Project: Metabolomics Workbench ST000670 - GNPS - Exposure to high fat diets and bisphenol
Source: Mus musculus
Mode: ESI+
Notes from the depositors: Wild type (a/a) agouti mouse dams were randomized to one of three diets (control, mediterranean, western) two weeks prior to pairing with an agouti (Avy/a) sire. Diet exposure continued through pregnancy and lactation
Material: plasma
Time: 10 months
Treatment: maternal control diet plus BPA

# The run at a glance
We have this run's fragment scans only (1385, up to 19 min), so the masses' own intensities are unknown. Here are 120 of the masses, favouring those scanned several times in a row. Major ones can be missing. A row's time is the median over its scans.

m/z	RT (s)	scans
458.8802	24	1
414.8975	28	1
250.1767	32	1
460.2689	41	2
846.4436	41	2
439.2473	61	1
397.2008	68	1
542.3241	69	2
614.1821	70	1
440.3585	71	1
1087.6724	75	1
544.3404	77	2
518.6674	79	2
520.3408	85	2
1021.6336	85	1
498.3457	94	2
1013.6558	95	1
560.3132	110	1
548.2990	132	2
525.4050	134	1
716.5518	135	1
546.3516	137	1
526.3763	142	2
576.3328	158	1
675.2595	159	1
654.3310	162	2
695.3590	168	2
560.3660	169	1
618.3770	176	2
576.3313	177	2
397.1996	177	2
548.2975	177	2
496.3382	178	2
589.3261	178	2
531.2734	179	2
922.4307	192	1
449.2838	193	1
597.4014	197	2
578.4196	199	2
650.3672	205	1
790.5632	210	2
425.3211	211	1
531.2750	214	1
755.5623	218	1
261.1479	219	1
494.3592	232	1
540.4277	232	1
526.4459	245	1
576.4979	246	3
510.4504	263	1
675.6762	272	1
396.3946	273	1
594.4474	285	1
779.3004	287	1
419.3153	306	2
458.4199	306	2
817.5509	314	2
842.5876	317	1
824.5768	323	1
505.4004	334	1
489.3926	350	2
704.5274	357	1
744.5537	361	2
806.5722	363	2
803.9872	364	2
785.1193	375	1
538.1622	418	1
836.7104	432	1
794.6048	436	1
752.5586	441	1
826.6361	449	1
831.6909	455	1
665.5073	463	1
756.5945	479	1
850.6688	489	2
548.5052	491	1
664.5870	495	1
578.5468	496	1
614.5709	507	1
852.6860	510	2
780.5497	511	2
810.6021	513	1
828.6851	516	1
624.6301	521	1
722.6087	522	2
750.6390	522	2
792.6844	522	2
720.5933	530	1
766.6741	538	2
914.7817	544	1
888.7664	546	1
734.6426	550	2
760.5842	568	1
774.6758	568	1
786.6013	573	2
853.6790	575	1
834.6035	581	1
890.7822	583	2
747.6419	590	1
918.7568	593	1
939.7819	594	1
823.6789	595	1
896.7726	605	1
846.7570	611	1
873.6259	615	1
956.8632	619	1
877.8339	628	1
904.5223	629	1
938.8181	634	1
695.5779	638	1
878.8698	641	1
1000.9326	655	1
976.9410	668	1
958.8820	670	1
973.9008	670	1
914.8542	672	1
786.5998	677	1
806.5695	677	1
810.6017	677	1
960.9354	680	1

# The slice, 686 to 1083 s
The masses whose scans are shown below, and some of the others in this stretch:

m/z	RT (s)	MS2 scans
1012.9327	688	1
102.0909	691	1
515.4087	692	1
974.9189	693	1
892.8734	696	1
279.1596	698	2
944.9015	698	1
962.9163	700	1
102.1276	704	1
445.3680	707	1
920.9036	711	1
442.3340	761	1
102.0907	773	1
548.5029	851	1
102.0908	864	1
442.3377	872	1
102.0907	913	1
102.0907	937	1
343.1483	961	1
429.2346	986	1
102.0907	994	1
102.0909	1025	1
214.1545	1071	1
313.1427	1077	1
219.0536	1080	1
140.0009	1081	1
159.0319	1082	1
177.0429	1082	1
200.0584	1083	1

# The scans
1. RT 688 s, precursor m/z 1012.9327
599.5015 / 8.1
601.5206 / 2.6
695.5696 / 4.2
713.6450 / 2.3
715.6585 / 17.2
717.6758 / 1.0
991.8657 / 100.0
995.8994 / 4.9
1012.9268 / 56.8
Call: The ion is C65H122NO6+. Some main peaks are unassigned, so the spectrum may be mixed.

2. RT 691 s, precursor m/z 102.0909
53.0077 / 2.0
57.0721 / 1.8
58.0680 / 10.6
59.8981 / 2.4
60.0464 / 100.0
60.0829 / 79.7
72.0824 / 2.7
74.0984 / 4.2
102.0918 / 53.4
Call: Tentative composition C5H12NO+.

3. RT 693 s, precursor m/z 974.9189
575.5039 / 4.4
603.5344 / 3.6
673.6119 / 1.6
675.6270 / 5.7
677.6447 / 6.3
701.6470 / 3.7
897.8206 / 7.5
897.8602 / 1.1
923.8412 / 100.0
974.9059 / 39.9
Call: The ion is C62H120NO6+. A better scan would help confirm this. Some main peaks are unassigned, so the spectrum may be mixed.

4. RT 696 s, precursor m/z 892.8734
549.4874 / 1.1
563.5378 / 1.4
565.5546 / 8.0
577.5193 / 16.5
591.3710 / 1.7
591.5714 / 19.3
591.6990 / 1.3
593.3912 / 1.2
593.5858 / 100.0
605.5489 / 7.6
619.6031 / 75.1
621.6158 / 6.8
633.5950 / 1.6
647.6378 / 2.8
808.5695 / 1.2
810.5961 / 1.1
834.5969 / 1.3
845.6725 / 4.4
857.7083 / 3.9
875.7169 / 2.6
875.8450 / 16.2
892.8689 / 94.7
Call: Tentative composition C57H114NO5+.
Peak assignments: m/z 892.8689 C57H114NO5+ (precursor); m/z 875.8450 C57H111O5+ loss of NH3; m/z 621.6158 C41H81O3+; m/z 619.6031 C41H79O3+; m/z 593.5858 C39H77O3+; m/z 591.5714 C39H75O3+; m/z 565.5546 C37H73O3+

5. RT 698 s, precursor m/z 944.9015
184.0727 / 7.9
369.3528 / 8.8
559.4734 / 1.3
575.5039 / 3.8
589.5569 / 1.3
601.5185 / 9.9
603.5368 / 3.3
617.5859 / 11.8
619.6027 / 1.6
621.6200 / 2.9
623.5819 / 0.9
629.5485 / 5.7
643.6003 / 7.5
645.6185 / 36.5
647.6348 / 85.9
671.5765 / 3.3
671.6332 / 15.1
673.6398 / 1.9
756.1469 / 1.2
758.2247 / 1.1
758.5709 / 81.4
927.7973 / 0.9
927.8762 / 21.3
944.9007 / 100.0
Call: Tentative composition C61H118NO5+.
Peak assignments: m/z 944.9007 C61H118NO5+ (precursor); m/z 927.8762 C61H115O5+ loss of NH3; m/z 671.6332 C45H83O3+; m/z 647.6348 C43H83O3+; m/z 645.6185 C43H81O3+; m/z 643.6003 C43H79O3+; m/z 617.5859 C41H77O3+; m/z 575.5039 C37H67O4+; m/z 369.3528 C27H45+

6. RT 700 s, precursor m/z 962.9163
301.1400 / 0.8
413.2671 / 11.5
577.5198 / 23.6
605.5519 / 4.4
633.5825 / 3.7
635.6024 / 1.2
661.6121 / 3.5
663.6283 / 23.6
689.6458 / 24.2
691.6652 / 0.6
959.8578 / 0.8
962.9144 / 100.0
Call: [M+NH4]+ of TG 58:1, C61H116O6 (rule-based lipid annotation).
Peak assignments: m/z 962.9144 C61H120NO6+ (precursor); m/z 689.6458 C45H85O4+; m/z 663.6283 C43H83O4+; m/z 661.6121 C43H81O4+; m/z 633.5825 C41H77O4+; m/z 605.5519 C39H73O4+; m/z 577.5198 C37H69O4+

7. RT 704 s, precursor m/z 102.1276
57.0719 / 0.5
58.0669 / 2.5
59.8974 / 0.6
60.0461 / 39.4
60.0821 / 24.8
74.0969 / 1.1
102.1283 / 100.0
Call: Tentative composition C6H16N+.

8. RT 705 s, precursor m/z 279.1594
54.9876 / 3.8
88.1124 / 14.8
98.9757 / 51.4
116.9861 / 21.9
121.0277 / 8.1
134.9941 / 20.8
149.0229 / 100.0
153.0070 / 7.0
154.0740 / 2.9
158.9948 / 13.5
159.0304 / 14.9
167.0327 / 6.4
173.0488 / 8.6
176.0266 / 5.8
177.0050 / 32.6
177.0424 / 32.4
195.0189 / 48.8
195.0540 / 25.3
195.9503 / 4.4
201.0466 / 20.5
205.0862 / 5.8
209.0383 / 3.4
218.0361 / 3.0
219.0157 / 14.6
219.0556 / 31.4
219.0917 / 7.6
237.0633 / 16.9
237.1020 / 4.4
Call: Likely formula C16H22O4 ([M+H]+, ion C16H23O4+). Some main peaks are unassigned, so the spectrum may be mixed.

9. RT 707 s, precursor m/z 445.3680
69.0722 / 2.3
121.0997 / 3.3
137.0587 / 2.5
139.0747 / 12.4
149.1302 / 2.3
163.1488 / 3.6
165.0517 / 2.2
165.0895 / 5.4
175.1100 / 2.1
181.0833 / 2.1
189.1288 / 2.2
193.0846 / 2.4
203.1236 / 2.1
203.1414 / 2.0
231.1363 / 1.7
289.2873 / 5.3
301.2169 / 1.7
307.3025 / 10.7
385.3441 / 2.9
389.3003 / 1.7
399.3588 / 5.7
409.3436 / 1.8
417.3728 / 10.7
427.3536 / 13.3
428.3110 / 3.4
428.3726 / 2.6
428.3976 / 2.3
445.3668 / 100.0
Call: The ion is C29H49O3+. A better scan would help confirm this. (p = 0.93).
Peak assignments: m/z 445.3668 C29H49O3+ (precursor); m/z 427.3536 C29H47O2+ loss of H2O; m/z 417.3728 C28H49O2+ loss of CO; m/z 409.3436 C29H45O+ loss of 2 H2O; m/z 385.3441 C27H45O+ loss of C2H4O2; m/z 301.2169 C20H29O2+; m/z 289.2873 C21H37+; m/z 231.1363 C15H19O2+; m/z 203.1414 C14H19O+; m/z 193.0846 C11H13O3+; m/z 163.1488 C12H19+; m/z 139.0747 C8H11O2+; m/z 137.0587 C8H9O2+

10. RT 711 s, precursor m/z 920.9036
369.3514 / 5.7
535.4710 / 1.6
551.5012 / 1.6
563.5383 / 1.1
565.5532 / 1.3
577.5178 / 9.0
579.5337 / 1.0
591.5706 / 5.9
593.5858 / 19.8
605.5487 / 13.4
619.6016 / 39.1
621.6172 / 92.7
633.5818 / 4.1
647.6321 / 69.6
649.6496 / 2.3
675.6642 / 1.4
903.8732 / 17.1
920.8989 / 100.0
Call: Tentative composition C59H118NO5+.
Peak assignments: m/z 920.8989 C59H118NO5+ (precursor); m/z 903.8732 C59H115O5+ loss of NH3; m/z 647.6321 C43H83O3+; m/z 621.6172 C41H81O3+; m/z 619.6016 C41H79O3+; m/z 593.5858 C39H77O3+; m/z 591.5706 C39H75O3+; m/z 369.3514 C27H45+

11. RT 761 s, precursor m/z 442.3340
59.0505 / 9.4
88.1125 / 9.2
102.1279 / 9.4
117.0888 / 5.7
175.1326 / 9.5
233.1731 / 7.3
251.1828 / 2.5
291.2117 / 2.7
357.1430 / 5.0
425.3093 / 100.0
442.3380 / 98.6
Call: Likely PPG (7), CC(O)COC(C)COC(C)COC(C)COC(C)COC(C)COC(C)CO or a close isomer (C21H44O8, [M+NH4]+). (p = 0.77). Likely class: Organooxygen compounds.
Peak assignments: m/z 442.3380 C21H48NO8+ (precursor); m/z 425.3093 C21H45O8+ loss of NH3; m/z 233.1731 C12H25O4+; m/z 175.1326 C9H19O3+
Ranked candidates for C21H44O8 [M+NH4]+: 0.20 PPG (7), CC(O)COC(C)COC(C)COC(C)COC(C)COC(C)COC(C)CO; 0.07 CC(O)COCC(C)OCC(C)OCC(C)OCC(C)OCC(C)OCC(C)O; 0.06 OCCCOCCCOCCCOCCCOCCCOCCCOCCCO; 0.67 none of these

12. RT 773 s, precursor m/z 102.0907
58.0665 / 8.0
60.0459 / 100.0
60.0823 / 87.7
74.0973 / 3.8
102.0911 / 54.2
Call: Tentative composition C5H12NO+.

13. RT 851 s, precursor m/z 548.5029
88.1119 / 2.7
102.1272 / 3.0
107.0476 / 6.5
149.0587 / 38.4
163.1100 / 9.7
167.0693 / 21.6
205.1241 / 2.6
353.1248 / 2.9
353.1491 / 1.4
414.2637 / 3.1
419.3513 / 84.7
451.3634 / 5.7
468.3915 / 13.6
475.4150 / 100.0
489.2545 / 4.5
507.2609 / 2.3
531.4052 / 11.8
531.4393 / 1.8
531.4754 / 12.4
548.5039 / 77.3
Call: Likely Irganox 1076, CCCCCCCCCCCCCCCCCCOC(=O)CCc1cc(C(C)(C)C)c(O)c(C(C)(C)C)c1 or a close isomer (C35H62O3, [M+NH4]+). (p = 0.76). Likely class: Fatty Acyls.
Peak assignments: m/z 548.5039 C35H66NO3+ (precursor); m/z 531.4754 C35H63O3+ loss of NH3; m/z 475.4150 C31H55O3+ loss of C4H11N; m/z 419.3513 C27H47O3+; m/z 167.0693 C9H11O3+; m/z 149.0587 C9H9O2+

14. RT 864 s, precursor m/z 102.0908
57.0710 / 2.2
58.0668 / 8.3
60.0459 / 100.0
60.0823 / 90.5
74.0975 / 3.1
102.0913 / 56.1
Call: Tentative composition C5H12NO+.

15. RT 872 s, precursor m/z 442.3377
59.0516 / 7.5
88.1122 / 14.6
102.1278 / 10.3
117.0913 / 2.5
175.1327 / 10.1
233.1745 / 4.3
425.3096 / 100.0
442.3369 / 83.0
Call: Likely PPG (7), CC(O)COC(C)COC(C)COC(C)COC(C)COC(C)COC(C)CO or a close isomer (C21H44O8, [M+NH4]+). (p = 0.76). Likely class: Organooxygen compounds.
Peak assignments: m/z 442.3369 C21H48NO8+ (precursor); m/z 425.3096 C21H45O8+ loss of NH3; m/z 233.1745 C12H25O4+; m/z 175.1327 C9H19O3+
Ranked candidates for C21H44O8 [M+NH4]+: 0.20 PPG (7), CC(O)COC(C)COC(C)COC(C)COC(C)COC(C)COC(C)CO; 0.07 CC(O)COCC(C)OCC(C)OCC(C)OCC(C)OCC(C)OCC(C)O; 0.06 OCCCOCCCOCCCOCCCOCCCOCCCOCCCO; 0.67 none of these

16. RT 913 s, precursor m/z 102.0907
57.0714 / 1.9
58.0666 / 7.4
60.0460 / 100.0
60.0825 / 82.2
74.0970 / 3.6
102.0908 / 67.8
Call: Tentative composition C5H12NO+.

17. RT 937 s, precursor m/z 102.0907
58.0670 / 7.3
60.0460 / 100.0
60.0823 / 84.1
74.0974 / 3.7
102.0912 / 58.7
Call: Tentative composition C5H12NO+.

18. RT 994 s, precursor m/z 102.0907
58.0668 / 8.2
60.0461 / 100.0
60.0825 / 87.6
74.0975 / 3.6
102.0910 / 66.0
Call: Tentative composition C5H12NO+.

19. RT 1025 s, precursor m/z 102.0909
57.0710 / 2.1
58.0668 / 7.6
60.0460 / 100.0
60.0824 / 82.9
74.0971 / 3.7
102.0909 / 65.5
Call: Tentative composition C5H12NO+.

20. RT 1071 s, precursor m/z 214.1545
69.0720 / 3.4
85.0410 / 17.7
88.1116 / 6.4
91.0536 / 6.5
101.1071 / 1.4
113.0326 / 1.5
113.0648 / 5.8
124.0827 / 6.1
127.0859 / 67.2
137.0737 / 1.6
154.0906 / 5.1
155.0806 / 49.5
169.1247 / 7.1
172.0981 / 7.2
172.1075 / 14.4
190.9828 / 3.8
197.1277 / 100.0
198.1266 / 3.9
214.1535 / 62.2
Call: Tentative composition C10H20N3O2+. (p = 0.74).
Peak assignments: m/z 214.1535 C10H20N3O2+ (precursor); m/z 197.1277 C10H17N2O2+ loss of NH3; m/z 172.1075 C7H14N3O2+ loss of C3H6; m/z 155.0806 C7H11N2O2+ loss of C3H9N; m/z 127.0859 C6H11N2O+ loss of C4H9NO; m/z 91.0536 C7H7+; m/z 88.1116 C5H14N+

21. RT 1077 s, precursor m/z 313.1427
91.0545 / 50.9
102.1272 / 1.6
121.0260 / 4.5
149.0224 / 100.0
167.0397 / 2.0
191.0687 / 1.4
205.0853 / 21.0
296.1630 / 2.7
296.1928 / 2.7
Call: Likely Benzyl butyl phthalate, CCCCOC(=O)c1ccccc1C(=O)OCc1ccccc1 or a close isomer (C19H20O4, [M+H]+). (p = 0.81). Likely class: Benzene and substituted derivatives.
Peak assignments: m/z 205.0853 C12H13O3+; m/z 149.0224 C8H5O3+; m/z 91.0545 C7H7+
Ranked candidates for C19H20O4 [M+H]+: 0.45 Benzyl butyl phthalate, CCCCOC(=O)c1ccccc1C(=O)OCc1ccccc1; 0.55 none of these

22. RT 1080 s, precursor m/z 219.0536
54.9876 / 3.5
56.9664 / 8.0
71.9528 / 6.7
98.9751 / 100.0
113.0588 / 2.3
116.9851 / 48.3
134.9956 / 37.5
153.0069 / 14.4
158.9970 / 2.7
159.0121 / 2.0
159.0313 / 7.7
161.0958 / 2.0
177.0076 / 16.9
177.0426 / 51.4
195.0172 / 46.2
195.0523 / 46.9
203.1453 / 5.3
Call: Formula candidates: C7H12N2O4P+, score 0.22. Neutral losses: C2H2O to 177.0426.

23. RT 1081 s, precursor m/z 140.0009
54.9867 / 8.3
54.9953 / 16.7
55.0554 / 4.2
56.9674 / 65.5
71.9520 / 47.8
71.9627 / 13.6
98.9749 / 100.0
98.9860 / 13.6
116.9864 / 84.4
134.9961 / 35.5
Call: Likely inorganic or metal-containing ion. (p = 0.80)

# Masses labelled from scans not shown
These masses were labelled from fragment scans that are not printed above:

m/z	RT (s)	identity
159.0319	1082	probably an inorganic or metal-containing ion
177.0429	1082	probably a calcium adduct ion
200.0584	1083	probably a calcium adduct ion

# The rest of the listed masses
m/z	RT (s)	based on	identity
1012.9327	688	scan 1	probably C65H122NO6+ (the spectrum may be mixed)
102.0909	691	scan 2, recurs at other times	tentatively C5H12NO+ (perhaps background, or a peak's tail)
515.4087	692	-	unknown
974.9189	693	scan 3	probably C62H120NO6+ (the spectrum may be mixed)
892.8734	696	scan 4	tentatively C57H114NO5+
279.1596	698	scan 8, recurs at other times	probably C16H22O4 [M+H]+ (the spectrum may be mixed) (perhaps background, or a peak's tail)
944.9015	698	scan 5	tentatively C61H118NO5+
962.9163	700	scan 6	TG 58:1, C61H116O6 [M+NH4]+
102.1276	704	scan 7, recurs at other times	tentatively C6H16N+ (perhaps background, or a peak's tail)
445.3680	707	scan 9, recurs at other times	probably C29H49O3+ (perhaps background, or a peak's tail)
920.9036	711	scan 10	tentatively C59H118NO5+
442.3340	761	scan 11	likely PPG (7) or an isomer, C21H44O8 [M+NH4]+, usually a lab contaminant
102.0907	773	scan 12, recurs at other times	tentatively C5H12NO+ (perhaps background, or a peak's tail)
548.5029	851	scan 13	likely Irganox 1076 or an isomer, C35H62O3 [M+NH4]+, usually a lab contaminant
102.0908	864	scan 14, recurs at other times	tentatively C5H12NO+ (perhaps background, or a peak's tail)
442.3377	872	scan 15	likely PPG (7) or an isomer, C21H44O8 [M+NH4]+, usually a lab contaminant
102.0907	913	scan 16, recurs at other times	tentatively C5H12NO+ (perhaps background, or a peak's tail)
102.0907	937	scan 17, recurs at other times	tentatively C5H12NO+ (perhaps background, or a peak's tail)
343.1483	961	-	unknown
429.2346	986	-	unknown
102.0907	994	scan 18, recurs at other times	tentatively C5H12NO+ (perhaps background, or a peak's tail)
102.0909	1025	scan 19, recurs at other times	tentatively C5H12NO+ (perhaps background, or a peak's tail)
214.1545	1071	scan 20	tentatively C10H20N3O2+
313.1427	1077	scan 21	likely Benzyl butyl phthalate or an isomer, C19H20O4 [M+H]+, usually a lab contaminant
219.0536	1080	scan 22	unknown
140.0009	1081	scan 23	probably an inorganic or metal-containing ion